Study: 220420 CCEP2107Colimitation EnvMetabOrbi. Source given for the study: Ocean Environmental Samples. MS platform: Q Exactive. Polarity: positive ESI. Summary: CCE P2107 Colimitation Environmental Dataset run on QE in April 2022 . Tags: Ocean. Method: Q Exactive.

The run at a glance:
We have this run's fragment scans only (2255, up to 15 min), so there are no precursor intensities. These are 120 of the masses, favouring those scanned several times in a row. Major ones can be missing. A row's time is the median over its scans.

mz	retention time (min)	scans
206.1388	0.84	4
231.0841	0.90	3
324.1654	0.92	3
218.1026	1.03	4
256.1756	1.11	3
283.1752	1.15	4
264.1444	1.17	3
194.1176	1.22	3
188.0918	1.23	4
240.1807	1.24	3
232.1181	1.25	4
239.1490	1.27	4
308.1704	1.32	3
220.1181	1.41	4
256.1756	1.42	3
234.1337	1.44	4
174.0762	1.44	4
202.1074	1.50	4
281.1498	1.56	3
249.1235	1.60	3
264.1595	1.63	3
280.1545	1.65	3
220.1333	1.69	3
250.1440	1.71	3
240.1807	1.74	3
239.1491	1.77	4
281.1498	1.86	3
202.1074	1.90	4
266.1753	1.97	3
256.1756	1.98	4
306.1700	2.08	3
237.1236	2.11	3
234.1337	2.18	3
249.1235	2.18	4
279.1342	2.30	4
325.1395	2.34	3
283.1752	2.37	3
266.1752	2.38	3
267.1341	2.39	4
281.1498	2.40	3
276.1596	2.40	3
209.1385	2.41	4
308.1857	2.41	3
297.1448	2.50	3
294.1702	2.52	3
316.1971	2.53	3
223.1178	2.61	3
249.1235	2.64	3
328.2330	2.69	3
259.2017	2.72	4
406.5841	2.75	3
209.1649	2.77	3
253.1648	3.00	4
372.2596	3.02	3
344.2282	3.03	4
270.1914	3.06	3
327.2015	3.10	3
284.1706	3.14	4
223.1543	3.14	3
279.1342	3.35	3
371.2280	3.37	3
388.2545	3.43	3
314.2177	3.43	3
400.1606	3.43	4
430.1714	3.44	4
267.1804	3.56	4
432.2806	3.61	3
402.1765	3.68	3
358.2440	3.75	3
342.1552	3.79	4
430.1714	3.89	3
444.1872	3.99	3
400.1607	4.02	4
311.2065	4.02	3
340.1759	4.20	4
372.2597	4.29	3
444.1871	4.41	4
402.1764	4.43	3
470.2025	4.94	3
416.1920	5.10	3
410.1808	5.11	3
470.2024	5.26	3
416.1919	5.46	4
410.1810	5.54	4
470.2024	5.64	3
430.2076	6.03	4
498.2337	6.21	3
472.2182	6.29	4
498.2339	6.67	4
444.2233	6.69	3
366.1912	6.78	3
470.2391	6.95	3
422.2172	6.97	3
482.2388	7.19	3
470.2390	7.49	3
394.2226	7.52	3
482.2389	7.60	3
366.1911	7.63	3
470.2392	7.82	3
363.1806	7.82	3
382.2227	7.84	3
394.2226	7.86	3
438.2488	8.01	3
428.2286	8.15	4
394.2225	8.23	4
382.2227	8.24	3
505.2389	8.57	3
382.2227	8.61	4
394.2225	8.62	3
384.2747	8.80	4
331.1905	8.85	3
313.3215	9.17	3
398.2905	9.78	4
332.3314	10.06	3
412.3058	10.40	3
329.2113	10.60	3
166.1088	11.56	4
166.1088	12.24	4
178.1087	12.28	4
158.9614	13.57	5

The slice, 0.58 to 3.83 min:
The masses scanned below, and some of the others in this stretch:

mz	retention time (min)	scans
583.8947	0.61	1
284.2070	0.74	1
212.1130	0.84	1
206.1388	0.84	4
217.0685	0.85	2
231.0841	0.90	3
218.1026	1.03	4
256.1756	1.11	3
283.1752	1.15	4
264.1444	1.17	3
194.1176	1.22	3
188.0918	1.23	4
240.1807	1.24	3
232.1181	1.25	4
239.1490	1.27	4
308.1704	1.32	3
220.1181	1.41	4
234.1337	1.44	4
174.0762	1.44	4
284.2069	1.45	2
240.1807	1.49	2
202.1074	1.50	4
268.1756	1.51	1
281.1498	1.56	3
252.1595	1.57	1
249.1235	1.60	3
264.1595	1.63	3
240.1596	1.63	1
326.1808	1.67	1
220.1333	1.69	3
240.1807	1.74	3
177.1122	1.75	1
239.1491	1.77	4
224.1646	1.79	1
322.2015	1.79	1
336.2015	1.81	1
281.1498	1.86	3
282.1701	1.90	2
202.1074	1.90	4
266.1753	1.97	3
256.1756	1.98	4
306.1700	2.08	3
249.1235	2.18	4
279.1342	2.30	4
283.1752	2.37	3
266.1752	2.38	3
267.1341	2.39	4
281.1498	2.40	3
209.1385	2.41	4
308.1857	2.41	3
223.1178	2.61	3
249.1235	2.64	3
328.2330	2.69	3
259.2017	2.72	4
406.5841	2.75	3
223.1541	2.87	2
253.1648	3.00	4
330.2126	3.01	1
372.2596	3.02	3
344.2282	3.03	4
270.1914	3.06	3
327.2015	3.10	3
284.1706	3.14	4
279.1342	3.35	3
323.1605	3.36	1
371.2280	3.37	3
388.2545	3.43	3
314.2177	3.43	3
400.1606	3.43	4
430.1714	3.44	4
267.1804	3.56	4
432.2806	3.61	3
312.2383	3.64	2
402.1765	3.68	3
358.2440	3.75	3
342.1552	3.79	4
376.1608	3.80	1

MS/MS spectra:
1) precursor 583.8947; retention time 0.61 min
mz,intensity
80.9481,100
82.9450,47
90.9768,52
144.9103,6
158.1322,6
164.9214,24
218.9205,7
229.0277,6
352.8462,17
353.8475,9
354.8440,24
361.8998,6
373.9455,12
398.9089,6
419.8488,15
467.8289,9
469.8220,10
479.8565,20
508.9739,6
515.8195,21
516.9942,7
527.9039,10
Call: Likely inorganic or metal-containing ion. (p = 0.65)

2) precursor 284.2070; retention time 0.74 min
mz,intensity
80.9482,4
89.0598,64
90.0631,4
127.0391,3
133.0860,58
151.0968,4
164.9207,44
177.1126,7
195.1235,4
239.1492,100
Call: Likely formula C12H26O6 ([M+NH4]+, ion C12H30NO6+). (p = 0.87).
Peak assignments: 89.0598 C4H9O2+ | 133.0860 C6H13O3+ | 151.0968 C6H15O4+ | 239.1492 C10H23O6+ (C2H7N lost)
Possible structures for C12H26O6 [M+NH4]+ (probability): 16% 3,6,9,12,15-Pentaoxaheptadecan-1-ol, CCOCCOCCOCCOCCOCCO | 84% not listed

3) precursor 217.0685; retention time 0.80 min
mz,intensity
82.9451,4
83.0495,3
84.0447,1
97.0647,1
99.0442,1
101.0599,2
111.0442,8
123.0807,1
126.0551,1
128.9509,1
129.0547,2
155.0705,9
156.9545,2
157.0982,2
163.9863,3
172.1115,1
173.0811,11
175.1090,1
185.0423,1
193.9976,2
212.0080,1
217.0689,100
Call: Tentative composition C7H14NaO6+.

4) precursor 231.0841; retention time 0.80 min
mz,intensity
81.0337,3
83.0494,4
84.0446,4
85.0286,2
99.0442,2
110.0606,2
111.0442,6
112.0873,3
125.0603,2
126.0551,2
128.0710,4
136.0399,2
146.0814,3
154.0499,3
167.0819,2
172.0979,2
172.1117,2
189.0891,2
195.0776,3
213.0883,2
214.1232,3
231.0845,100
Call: Tentative composition C8H16NaO6+. A better scan would help confirm this.

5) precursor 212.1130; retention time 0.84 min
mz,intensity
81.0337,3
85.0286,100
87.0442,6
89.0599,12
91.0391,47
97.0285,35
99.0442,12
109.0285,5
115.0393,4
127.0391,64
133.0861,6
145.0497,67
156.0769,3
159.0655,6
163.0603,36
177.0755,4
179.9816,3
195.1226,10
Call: [M+NH4]+ of C7H14O6; a weak lead is Methyl beta-galactoside, COC1OC(CO)C(O)C(O)C1O or something close to it. (p = 0.50).
Peak assignments: 85.0286 C4H5O2+ | 87.0442 C4H7O2+ | 89.0599 C4H9O2+ | 91.0391 C3H7O3+ | 97.0285 C5H5O2+ | 99.0442 C5H7O2+ | 109.0285 C6H5O2+ | 127.0391 C6H7O3+ | 133.0861 C6H13O3+ (CH5NO3 lost) | 145.0497 C6H9O4+ | 159.0655 C7H11O4+ (2 H2O + NH3 lost) | 163.0603 C6H11O5+

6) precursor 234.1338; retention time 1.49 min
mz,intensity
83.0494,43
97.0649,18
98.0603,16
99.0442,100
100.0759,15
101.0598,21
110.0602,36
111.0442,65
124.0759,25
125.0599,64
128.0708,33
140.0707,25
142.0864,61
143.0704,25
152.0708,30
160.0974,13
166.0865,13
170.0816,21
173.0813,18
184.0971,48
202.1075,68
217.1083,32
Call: [M+H]+ of C10H19NO5; a weak lead is N-(4-hydroxy-2,5-dimethoxy-6-methyloxan-3-yl)acetamide, COC1OC(C)C(OC)C(O)C1NC(C)=O or something close to it. (p = 0.51). Class: Organooxygen compounds.
Peak assignments: 83.0494 C5H7O+ | 97.0649 C6H9O+ | 98.0603 C5H8NO+ | 99.0442 C5H7O2+ | 100.0759 C5H10NO+ | 101.0598 C5H9O2+ | 110.0602 C6H8NO+ | 111.0442 C6H7O2+ | 124.0759 C7H10NO+ | 125.0599 C7H9O2+ | 128.0708 C6H10NO2+ | 140.0707 C7H10NO2+ | 142.0864 C7H12NO2+ (C3H8O3 lost) | 143.0704 C7H11O3+ (C3H9NO2 lost) | 152.0708 C8H10NO2+ | 160.0974 C7H14NO3+ (C3H6O2 lost) | 166.0865 C9H12NO2+ | 170.0816 C8H12NO3+ | 173.0813 C8H13O4+ (C2H7NO lost) | 184.0971 C9H14NO3+ | 202.1075 C9H16NO4+ (CH4O lost) | 217.1083 C10H17O5+ (NH3 lost)

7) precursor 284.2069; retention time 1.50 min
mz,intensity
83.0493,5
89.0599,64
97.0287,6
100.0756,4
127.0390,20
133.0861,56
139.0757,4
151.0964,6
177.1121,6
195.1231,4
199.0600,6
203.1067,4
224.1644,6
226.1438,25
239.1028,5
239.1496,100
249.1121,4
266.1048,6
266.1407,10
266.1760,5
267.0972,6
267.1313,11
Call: Likely formula C12H26O6 ([M+NH4]+, ion C12H30NO6+). (p = 0.88). Class: Organooxygen compounds.
Peak assignments: 83.0493 C5H7O+ | 89.0599 C4H9O2+ | 97.0287 C5H5O2+ | 127.0390 C6H7O3+ | 133.0861 C6H13O3+ | 139.0757 C8H11O2+ | 151.0964 C6H15O4+ | 239.1496 C10H23O6+ (C2H7N lost)
Possible structures for C12H26O6 [M+NH4]+ (probability): 41% 3,6,9,12,15-Pentaoxaheptadecan-1-ol, CCOCCOCCOCCOCCOCCO | 59% not listed

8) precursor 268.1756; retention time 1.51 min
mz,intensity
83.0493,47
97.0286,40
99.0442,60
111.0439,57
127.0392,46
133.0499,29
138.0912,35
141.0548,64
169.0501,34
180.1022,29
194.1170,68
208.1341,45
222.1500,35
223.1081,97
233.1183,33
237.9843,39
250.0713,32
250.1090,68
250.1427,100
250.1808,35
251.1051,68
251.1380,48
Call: Tentative composition C11H26NO6+. This spectrum alone may not be enough to confirm it.

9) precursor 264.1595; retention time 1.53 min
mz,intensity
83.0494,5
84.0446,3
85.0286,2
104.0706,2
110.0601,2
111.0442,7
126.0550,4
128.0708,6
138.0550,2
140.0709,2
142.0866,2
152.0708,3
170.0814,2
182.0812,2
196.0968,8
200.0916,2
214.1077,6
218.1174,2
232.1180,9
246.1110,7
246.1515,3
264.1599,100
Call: Tentative composition C15H22NO3+. (p = 0.81).
Peak assignments: 83.0494 C5H7O+ | 84.0446 C4H6NO+ | 85.0286 C4H5O2+ | 104.0706 C4H10NO2+ | 110.0601 C6H8NO+ | 111.0442 C6H7O2+ | 126.0550 C6H8NO2+ | 128.0708 C6H10NO2+ | 138.0550 C7H8NO2+ | 140.0709 C7H10NO2+ | 142.0866 C7H12NO2+ | 152.0708 C8H10NO2+ | 170.0814 C8H12NO3+ (C7H10 lost) | 182.0812 C9H12NO3+ (C6H10 lost) | 196.0968 C10H14NO3+ (C5H8 lost) | 218.1174 C13H16NO2+ (C2H6O lost) | 264.1599 precursor

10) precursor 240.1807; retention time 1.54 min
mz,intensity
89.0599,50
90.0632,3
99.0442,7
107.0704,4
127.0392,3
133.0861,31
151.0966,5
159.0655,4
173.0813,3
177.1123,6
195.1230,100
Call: Likely 3,6,9,12-Tetraoxatetradecan-1-ol, CCOCCOCCOCCOCCO (C10H22O5, [M+NH4]+). (p = 0.72).
Peak assignments: 89.0599 C4H9O2+ | 99.0442 C5H7O2+ | 107.0704 C4H11O3+ | 151.0966 C6H15O4+ (C4H11NO lost) | 177.1123 C8H17O4+ | 195.1230 C8H19O5+ (C2H7N lost)
Possible structures for C10H22O5 [M+NH4]+ (probability): 72% 3,6,9,12-Tetraoxatetradecan-1-ol, CCOCCOCCOCCOCCO | 28% not listed

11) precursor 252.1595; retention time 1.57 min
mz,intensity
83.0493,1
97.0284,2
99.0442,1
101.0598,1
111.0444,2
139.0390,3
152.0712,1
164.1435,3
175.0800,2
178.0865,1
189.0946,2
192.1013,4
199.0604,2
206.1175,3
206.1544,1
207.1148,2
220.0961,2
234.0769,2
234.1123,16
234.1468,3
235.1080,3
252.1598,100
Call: Tentative composition C14H22NO3+.

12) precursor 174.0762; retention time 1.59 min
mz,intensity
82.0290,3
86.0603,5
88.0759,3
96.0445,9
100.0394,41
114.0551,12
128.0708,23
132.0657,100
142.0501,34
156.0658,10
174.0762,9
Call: Likely formula C7H11NO4 ([M+H]+, ion C7H12NO4+). (p = 0.90).
Peak assignments: 86.0603 C4H8NO+ (C3H4O3 lost) | 96.0445 C5H6NO+ (C2H6O3 lost) | 100.0394 C4H6NO2+ (C3H6O2 lost) | 114.0551 C5H8NO2+ (C2H4O2 lost) | 128.0708 C6H10NO2+ (CH2O2 lost) | 132.0657 C5H10NO3+ (C2H2O lost) | 142.0501 C6H8NO3+ (CH4O lost) | 156.0658 C7H10NO3+ (H2O lost) | 174.0762 precursor

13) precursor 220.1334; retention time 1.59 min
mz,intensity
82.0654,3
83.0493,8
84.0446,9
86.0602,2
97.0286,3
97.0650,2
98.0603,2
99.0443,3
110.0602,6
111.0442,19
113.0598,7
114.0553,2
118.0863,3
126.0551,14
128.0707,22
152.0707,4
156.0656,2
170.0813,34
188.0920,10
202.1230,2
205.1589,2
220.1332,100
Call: Likely formula C13H17NO2 ([M+H]+, ion C13H18NO2+). (p = 0.79).
Peak assignments: 82.0654 C5H8N+ | 83.0493 C5H7O+ | 84.0446 C4H6NO+ | 86.0602 C4H8NO+ | 97.0286 C5H5O2+ | 97.0650 C6H9O+ | 98.0603 C5H8NO+ | 99.0443 C5H7O2+ | 110.0602 C6H8NO+ | 111.0442 C6H7O2+ | 113.0598 C6H9O2+ | 114.0553 C5H8NO2+ | 118.0863 C5H12NO2+ | 126.0551 C6H8NO2+ (C7H10 lost) | 128.0707 C6H10NO2+ (C7H8 lost) | 152.0707 C8H10NO2+ (C5H8 lost) | 202.1230 C13H16NO+ (H2O lost) | 220.1332 precursor

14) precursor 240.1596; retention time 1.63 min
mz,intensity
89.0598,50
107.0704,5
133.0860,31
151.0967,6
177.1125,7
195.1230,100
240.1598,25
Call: Tentative composition C13H22NO3+. A better scan would help confirm this.

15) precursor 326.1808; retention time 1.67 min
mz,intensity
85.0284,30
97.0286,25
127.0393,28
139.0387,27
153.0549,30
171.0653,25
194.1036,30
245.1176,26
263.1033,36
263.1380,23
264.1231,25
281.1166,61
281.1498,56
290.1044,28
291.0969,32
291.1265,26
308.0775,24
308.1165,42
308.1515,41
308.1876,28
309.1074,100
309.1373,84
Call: Small ions: 97.0286 C5H5O2+, 85.0284 C4H5O2+. Formula: undetermined. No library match.

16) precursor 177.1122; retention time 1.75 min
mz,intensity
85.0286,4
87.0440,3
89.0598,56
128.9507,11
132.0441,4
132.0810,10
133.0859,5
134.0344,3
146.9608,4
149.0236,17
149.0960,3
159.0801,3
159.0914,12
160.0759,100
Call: The ion is C8H17O4+.

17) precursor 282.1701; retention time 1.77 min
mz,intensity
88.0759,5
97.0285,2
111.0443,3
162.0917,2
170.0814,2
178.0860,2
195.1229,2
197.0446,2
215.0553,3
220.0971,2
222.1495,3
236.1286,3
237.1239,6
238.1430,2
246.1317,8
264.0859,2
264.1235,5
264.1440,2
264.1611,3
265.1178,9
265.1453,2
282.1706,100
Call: Tentative composition C15H24NO4+.

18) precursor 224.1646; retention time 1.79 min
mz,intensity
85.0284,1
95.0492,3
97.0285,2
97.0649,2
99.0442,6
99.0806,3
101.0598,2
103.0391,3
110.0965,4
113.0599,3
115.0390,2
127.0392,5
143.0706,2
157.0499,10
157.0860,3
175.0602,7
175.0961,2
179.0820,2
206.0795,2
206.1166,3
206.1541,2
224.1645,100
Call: Tentative composition C13H22NO2+. Another ion of the same compound would help confirm this.

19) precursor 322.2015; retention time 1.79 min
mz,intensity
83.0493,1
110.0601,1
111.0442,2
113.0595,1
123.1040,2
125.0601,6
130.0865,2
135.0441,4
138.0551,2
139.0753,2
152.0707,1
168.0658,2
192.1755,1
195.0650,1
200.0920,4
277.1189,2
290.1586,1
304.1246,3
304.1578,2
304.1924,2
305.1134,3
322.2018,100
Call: The ion is C18H28NO4+. A better scan would help confirm this. (p = 0.94).
Peak assignments: 83.0493 C5H7O+ | 110.0601 C6H8NO+ | 111.0442 C6H7O2+ | 113.0595 C6H9O2+ | 125.0601 C7H9O2+ | 130.0865 C6H12NO2+ | 135.0441 C8H7O2+ | 138.0551 C7H8NO2+ | 139.0753 C8H11O2+ | 152.0707 C8H10NO2+ | 168.0658 C8H10NO3+ | 192.1755 C13H22N+ | 195.0650 C10H11O4+ | 200.0920 C9H14NO4+ | 322.2018 precursor

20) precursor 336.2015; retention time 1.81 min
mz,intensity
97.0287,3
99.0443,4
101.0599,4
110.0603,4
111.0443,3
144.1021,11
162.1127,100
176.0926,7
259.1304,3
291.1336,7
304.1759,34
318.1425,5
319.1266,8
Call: Likely formula C15H29NO7 ([M+H]+, ion C15H30NO7+). (p = 0.71).
Peak assignments: 99.0443 C5H7O2+ | 101.0599 C5H9O2+ | 144.1021 C7H14NO2+ | 162.1127 C7H16NO3+ | 176.0926 C7H14NO4+ | 304.1759 C14H26NO6+ (CH4O lost)

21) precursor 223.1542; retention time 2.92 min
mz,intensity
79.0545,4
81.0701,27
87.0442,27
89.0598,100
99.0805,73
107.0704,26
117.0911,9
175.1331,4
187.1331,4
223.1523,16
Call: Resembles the [M+H]+ spectrum of 2,2'-(Oxydimethanediyl)bis(2-ethylpropane-1,3-diol) (CCC(CO)(CO)COCC(CC)(CO)CO, m/z 251.1853); the precursor differs by -C2H4. Formula C10H22O5, [M+H]+. The formula is firmer than the structure.
Peak assignments: 79.0545 C6H7+ | 81.0701 C6H9+ | 87.0442 C4H7O2+ | 89.0598 C4H9O2+ | 99.0805 C6H11O+ | 107.0704 C4H11O3+ | 117.0911 C6H13O2+ | 175.1331 C9H19O3+ (CH4O2 lost) | 223.1523 precursor

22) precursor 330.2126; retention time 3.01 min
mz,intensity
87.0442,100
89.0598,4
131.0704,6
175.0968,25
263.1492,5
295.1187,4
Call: The ion is C13H32NO8+. Another ion of the same compound would help confirm this. (p = 0.95).
Peak assignments: 87.0442 C4H7O2+ | 131.0704 C6H11O3+ | 175.0968 C8H15O4+ | 263.1492 C12H23O6+

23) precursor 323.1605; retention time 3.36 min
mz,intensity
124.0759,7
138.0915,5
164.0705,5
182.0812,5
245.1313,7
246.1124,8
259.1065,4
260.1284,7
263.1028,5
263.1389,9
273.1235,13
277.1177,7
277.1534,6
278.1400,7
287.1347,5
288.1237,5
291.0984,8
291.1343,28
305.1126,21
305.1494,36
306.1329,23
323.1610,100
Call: The ion is C16H23N2O5+. (p = 0.99).
Peak assignments: 124.0759 C7H10NO+ | 138.0915 C8H12NO+ | 164.0705 C9H10NO2+ | 182.0812 C9H12NO3+ | 246.1124 C14H16NO3+ (C2H7NO2 lost) | 260.1284 C15H18NO3+ (CH5NO2 lost) | 263.1028 C13H15N2O4+ (C3H8O lost) | 263.1389 C14H19N2O3+ (C2H4O2 lost) | 273.1235 C15H17N2O3+ | 277.1177 C14H17N2O4+ (C2H6O lost) | 278.1400 C15H20NO4+ (CH3NO lost) | 288.1237 C16H18NO4+ (H2O + NH3 lost) | 291.1343 C15H19N2O4+ (CH4O lost) | 305.1494 C16H21N2O4+ (H2O lost) | 323.1610 precursor

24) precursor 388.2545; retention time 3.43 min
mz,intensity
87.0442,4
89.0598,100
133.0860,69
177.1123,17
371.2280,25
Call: Best structure, with high confidence: Octaethylene glycol, OCCOCCOCCOCCOCCOCCOCCOCCO (C16H34O9, [M+NH4]+). (p = 0.91).
Peak assignments: 89.0598 C4H9O2+ | 133.0860 C6H13O3+ | 177.1123 C8H17O4+ | 371.2280 C16H35O9+ (NH3 lost)
Possible structures for C16H34O9 [M+NH4]+ (probability): 91% Octaethylene glycol, OCCOCCOCCOCCOCCOCCOCCOCCO | 9% not listed

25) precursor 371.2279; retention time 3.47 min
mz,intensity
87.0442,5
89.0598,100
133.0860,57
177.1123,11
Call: Comes out with scan 24, and together they fit one molecule, C16H34O9, as [M+NH4]+ there and [M+H]+ here. That would make the ion C16H35O9+.
Peak assignments: 87.0442 C4H7O2+ | 89.0598 C4H9O2+ | 133.0860 C6H13O3+ | 177.1123 C8H17O4+

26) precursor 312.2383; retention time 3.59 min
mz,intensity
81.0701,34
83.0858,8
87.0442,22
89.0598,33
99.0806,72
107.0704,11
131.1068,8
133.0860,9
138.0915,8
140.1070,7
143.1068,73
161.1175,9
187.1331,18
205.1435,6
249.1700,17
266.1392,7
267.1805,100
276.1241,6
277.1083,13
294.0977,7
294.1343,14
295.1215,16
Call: Likely formula C14H30O6 ([M+NH4]+, ion C14H34NO6+). (p = 0.92).
Peak assignments: 81.0701 C6H9+ | 83.0858 C6H11+ | 87.0442 C4H7O2+ | 89.0598 C4H9O2+ | 99.0806 C6H11O+ | 107.0704 C4H11O3+ | 131.1068 C7H15O2+ | 133.0860 C6H13O3+ | 143.1068 C8H15O2+ | 161.1175 C8H17O3+ | 249.1700 C12H25O5+ | 267.1805 C12H27O6+ (C2H7N lost)

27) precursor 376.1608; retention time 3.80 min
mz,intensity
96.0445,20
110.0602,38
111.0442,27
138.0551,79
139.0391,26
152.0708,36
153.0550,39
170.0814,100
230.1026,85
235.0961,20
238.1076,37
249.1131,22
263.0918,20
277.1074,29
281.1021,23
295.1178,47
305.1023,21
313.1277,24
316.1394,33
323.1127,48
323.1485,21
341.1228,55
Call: Likely formula C16H25NO9 ([M+H]+, ion C16H26NO9+). (p = 0.84).
Peak assignments: 96.0445 C5H6NO+ | 110.0602 C6H8NO+ | 111.0442 C6H7O2+ | 138.0551 C7H8NO2+ | 139.0391 C7H7O3+ | 152.0708 C8H10NO2+ | 153.0550 C8H9O3+ | 170.0814 C8H12NO3+ | 230.1026 C10H16NO5+ | 235.0961 C13H15O4+ | 238.1076 C12H16NO4+ | 249.1131 C14H17O4+ | 263.0918 C14H15O5+ | 277.1074 C15H17O5+ | 281.1021 C14H17O6+ | 295.1178 C15H19O6+ | 305.1023 C16H17O6+ | 313.1277 C15H21O7+ (CH5NO2 lost) | 316.1394 C14H22NO7+ (C2H4O2 lost) | 323.1127 C16H19O7+ (2 H2O + NH3 lost) | 341.1228 C16H21O8+ (H2O + NH3 lost)

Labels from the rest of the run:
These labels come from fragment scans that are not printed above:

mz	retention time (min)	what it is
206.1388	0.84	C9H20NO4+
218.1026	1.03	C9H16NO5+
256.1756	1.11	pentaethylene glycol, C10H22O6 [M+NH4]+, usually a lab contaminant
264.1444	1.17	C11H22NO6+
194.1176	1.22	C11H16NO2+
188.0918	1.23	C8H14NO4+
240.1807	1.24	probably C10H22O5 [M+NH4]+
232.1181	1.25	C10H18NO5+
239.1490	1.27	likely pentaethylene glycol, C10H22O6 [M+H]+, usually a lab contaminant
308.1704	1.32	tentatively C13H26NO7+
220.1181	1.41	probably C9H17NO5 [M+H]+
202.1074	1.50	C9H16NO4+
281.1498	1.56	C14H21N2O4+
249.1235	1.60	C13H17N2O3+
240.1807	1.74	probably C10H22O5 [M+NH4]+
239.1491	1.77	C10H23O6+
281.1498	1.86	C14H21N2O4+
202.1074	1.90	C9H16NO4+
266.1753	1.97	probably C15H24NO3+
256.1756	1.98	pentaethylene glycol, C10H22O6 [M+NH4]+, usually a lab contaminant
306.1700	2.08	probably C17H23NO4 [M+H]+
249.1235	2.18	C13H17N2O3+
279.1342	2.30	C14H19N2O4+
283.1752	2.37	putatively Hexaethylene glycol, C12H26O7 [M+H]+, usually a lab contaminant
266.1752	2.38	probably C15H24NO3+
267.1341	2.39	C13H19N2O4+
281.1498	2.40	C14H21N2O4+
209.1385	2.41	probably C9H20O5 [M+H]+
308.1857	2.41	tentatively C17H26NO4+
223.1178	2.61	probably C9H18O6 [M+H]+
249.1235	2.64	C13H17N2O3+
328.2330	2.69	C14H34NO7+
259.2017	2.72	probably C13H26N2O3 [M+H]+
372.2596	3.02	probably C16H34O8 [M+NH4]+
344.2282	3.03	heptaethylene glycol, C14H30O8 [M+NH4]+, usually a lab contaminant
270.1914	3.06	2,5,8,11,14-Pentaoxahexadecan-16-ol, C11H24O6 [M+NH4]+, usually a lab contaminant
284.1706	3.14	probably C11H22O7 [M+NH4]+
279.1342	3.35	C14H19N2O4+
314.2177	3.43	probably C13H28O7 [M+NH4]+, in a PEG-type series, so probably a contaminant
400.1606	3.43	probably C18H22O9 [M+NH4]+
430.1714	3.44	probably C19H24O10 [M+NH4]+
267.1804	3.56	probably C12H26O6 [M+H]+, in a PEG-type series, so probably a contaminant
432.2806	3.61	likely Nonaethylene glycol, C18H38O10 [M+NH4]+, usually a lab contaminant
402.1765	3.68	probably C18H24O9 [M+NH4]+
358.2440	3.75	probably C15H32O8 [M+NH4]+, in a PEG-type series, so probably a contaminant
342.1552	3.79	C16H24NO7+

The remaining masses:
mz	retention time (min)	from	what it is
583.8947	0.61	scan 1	probably an inorganic or metal-containing ion
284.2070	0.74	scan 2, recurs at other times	probably C12H26O6 [M+NH4]+ (perhaps background, or a peak's tail)
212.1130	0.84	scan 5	tentatively Methyl beta-galactoside or an isomer, C7H14O6 [M+NH4]+
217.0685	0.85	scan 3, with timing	probably [M+Na]+ of the molecule that gives 212.1130 (tentatively Methyl beta-galactoside or an isomer)
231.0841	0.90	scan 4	tentatively C8H16NaO6+
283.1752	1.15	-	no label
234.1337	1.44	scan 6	tentatively N-(4-hydroxy-2,5-dimethoxy-6-methyloxan-3-yl)acetamide or an isomer, C10H19NO5 [M+H]+
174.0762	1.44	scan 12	probably C7H11NO4 [M+H]+
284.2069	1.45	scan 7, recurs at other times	probably C12H26O6 [M+NH4]+ (perhaps background, or a peak's tail)
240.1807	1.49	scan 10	likely 3,6,9,12-Tetraoxatetradecan-1-ol, C10H22O5 [M+NH4]+, usually a lab contaminant
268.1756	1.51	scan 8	tentatively C11H26NO6+
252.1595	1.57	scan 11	tentatively C14H22NO3+
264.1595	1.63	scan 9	tentatively C15H22NO3+
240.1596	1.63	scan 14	tentatively C13H22NO3+
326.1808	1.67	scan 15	no label
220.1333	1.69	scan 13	probably C13H17NO2 [M+H]+
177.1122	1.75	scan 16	probably C8H17O4+
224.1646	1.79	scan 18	tentatively C13H22NO2+
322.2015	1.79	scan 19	probably C18H28NO4+
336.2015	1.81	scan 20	probably C15H29NO7 [M+H]+
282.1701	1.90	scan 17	tentatively C15H24NO4+
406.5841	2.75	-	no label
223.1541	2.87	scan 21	probably C10H22O5 [M+H]+, in a PEG-type series, so probably a contaminant
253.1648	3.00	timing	probably [M+H]+ of the molecule that gives 270.1914 (2,5,8,11,14-Pentaoxahexadecan-16-ol), usually a lab contaminant
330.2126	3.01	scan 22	probably C13H32NO8+
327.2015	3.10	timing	probably [M+H]+ of the molecule that gives 344.2282 (heptaethylene glycol), usually a lab contaminant
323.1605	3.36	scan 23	C16H23N2O5+
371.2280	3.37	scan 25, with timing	probably [M+H]+ of the molecule that gives 388.2545 (Octaethylene glycol), usually a lab contaminant
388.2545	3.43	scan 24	Octaethylene glycol, C16H34O9 [M+NH4]+, usually a lab contaminant
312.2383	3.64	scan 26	probably C14H30O6 [M+NH4]+
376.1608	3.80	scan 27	probably C16H25NO9 [M+H]+

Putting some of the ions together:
- At 0.84 min, 2 masses probably come from one molecule, tentatively Methyl beta-galactoside or an isomer (C7H14O6): 212.1130 [M+NH4]+ and 217.0685 [M+Na]+.
- At 3.03 min, 2 masses probably come from one molecule, heptaethylene glycol (C14H30O8), usually a lab contaminant: 344.2282 [M+NH4]+ and 327.2015 [M+H]+.
- At 3.06 min, 2 masses probably come from one molecule, 2,5,8,11,14-Pentaoxahexadecan-16-ol (C11H24O6), usually a lab contaminant: 270.1914 [M+NH4]+ and 253.1648 [M+H]+.
- At 3.43 min, 2 masses probably come from one molecule, Octaethylene glycol (C16H34O9), usually a lab contaminant: 388.2545 [M+NH4]+ and 371.2280 [M+H]+.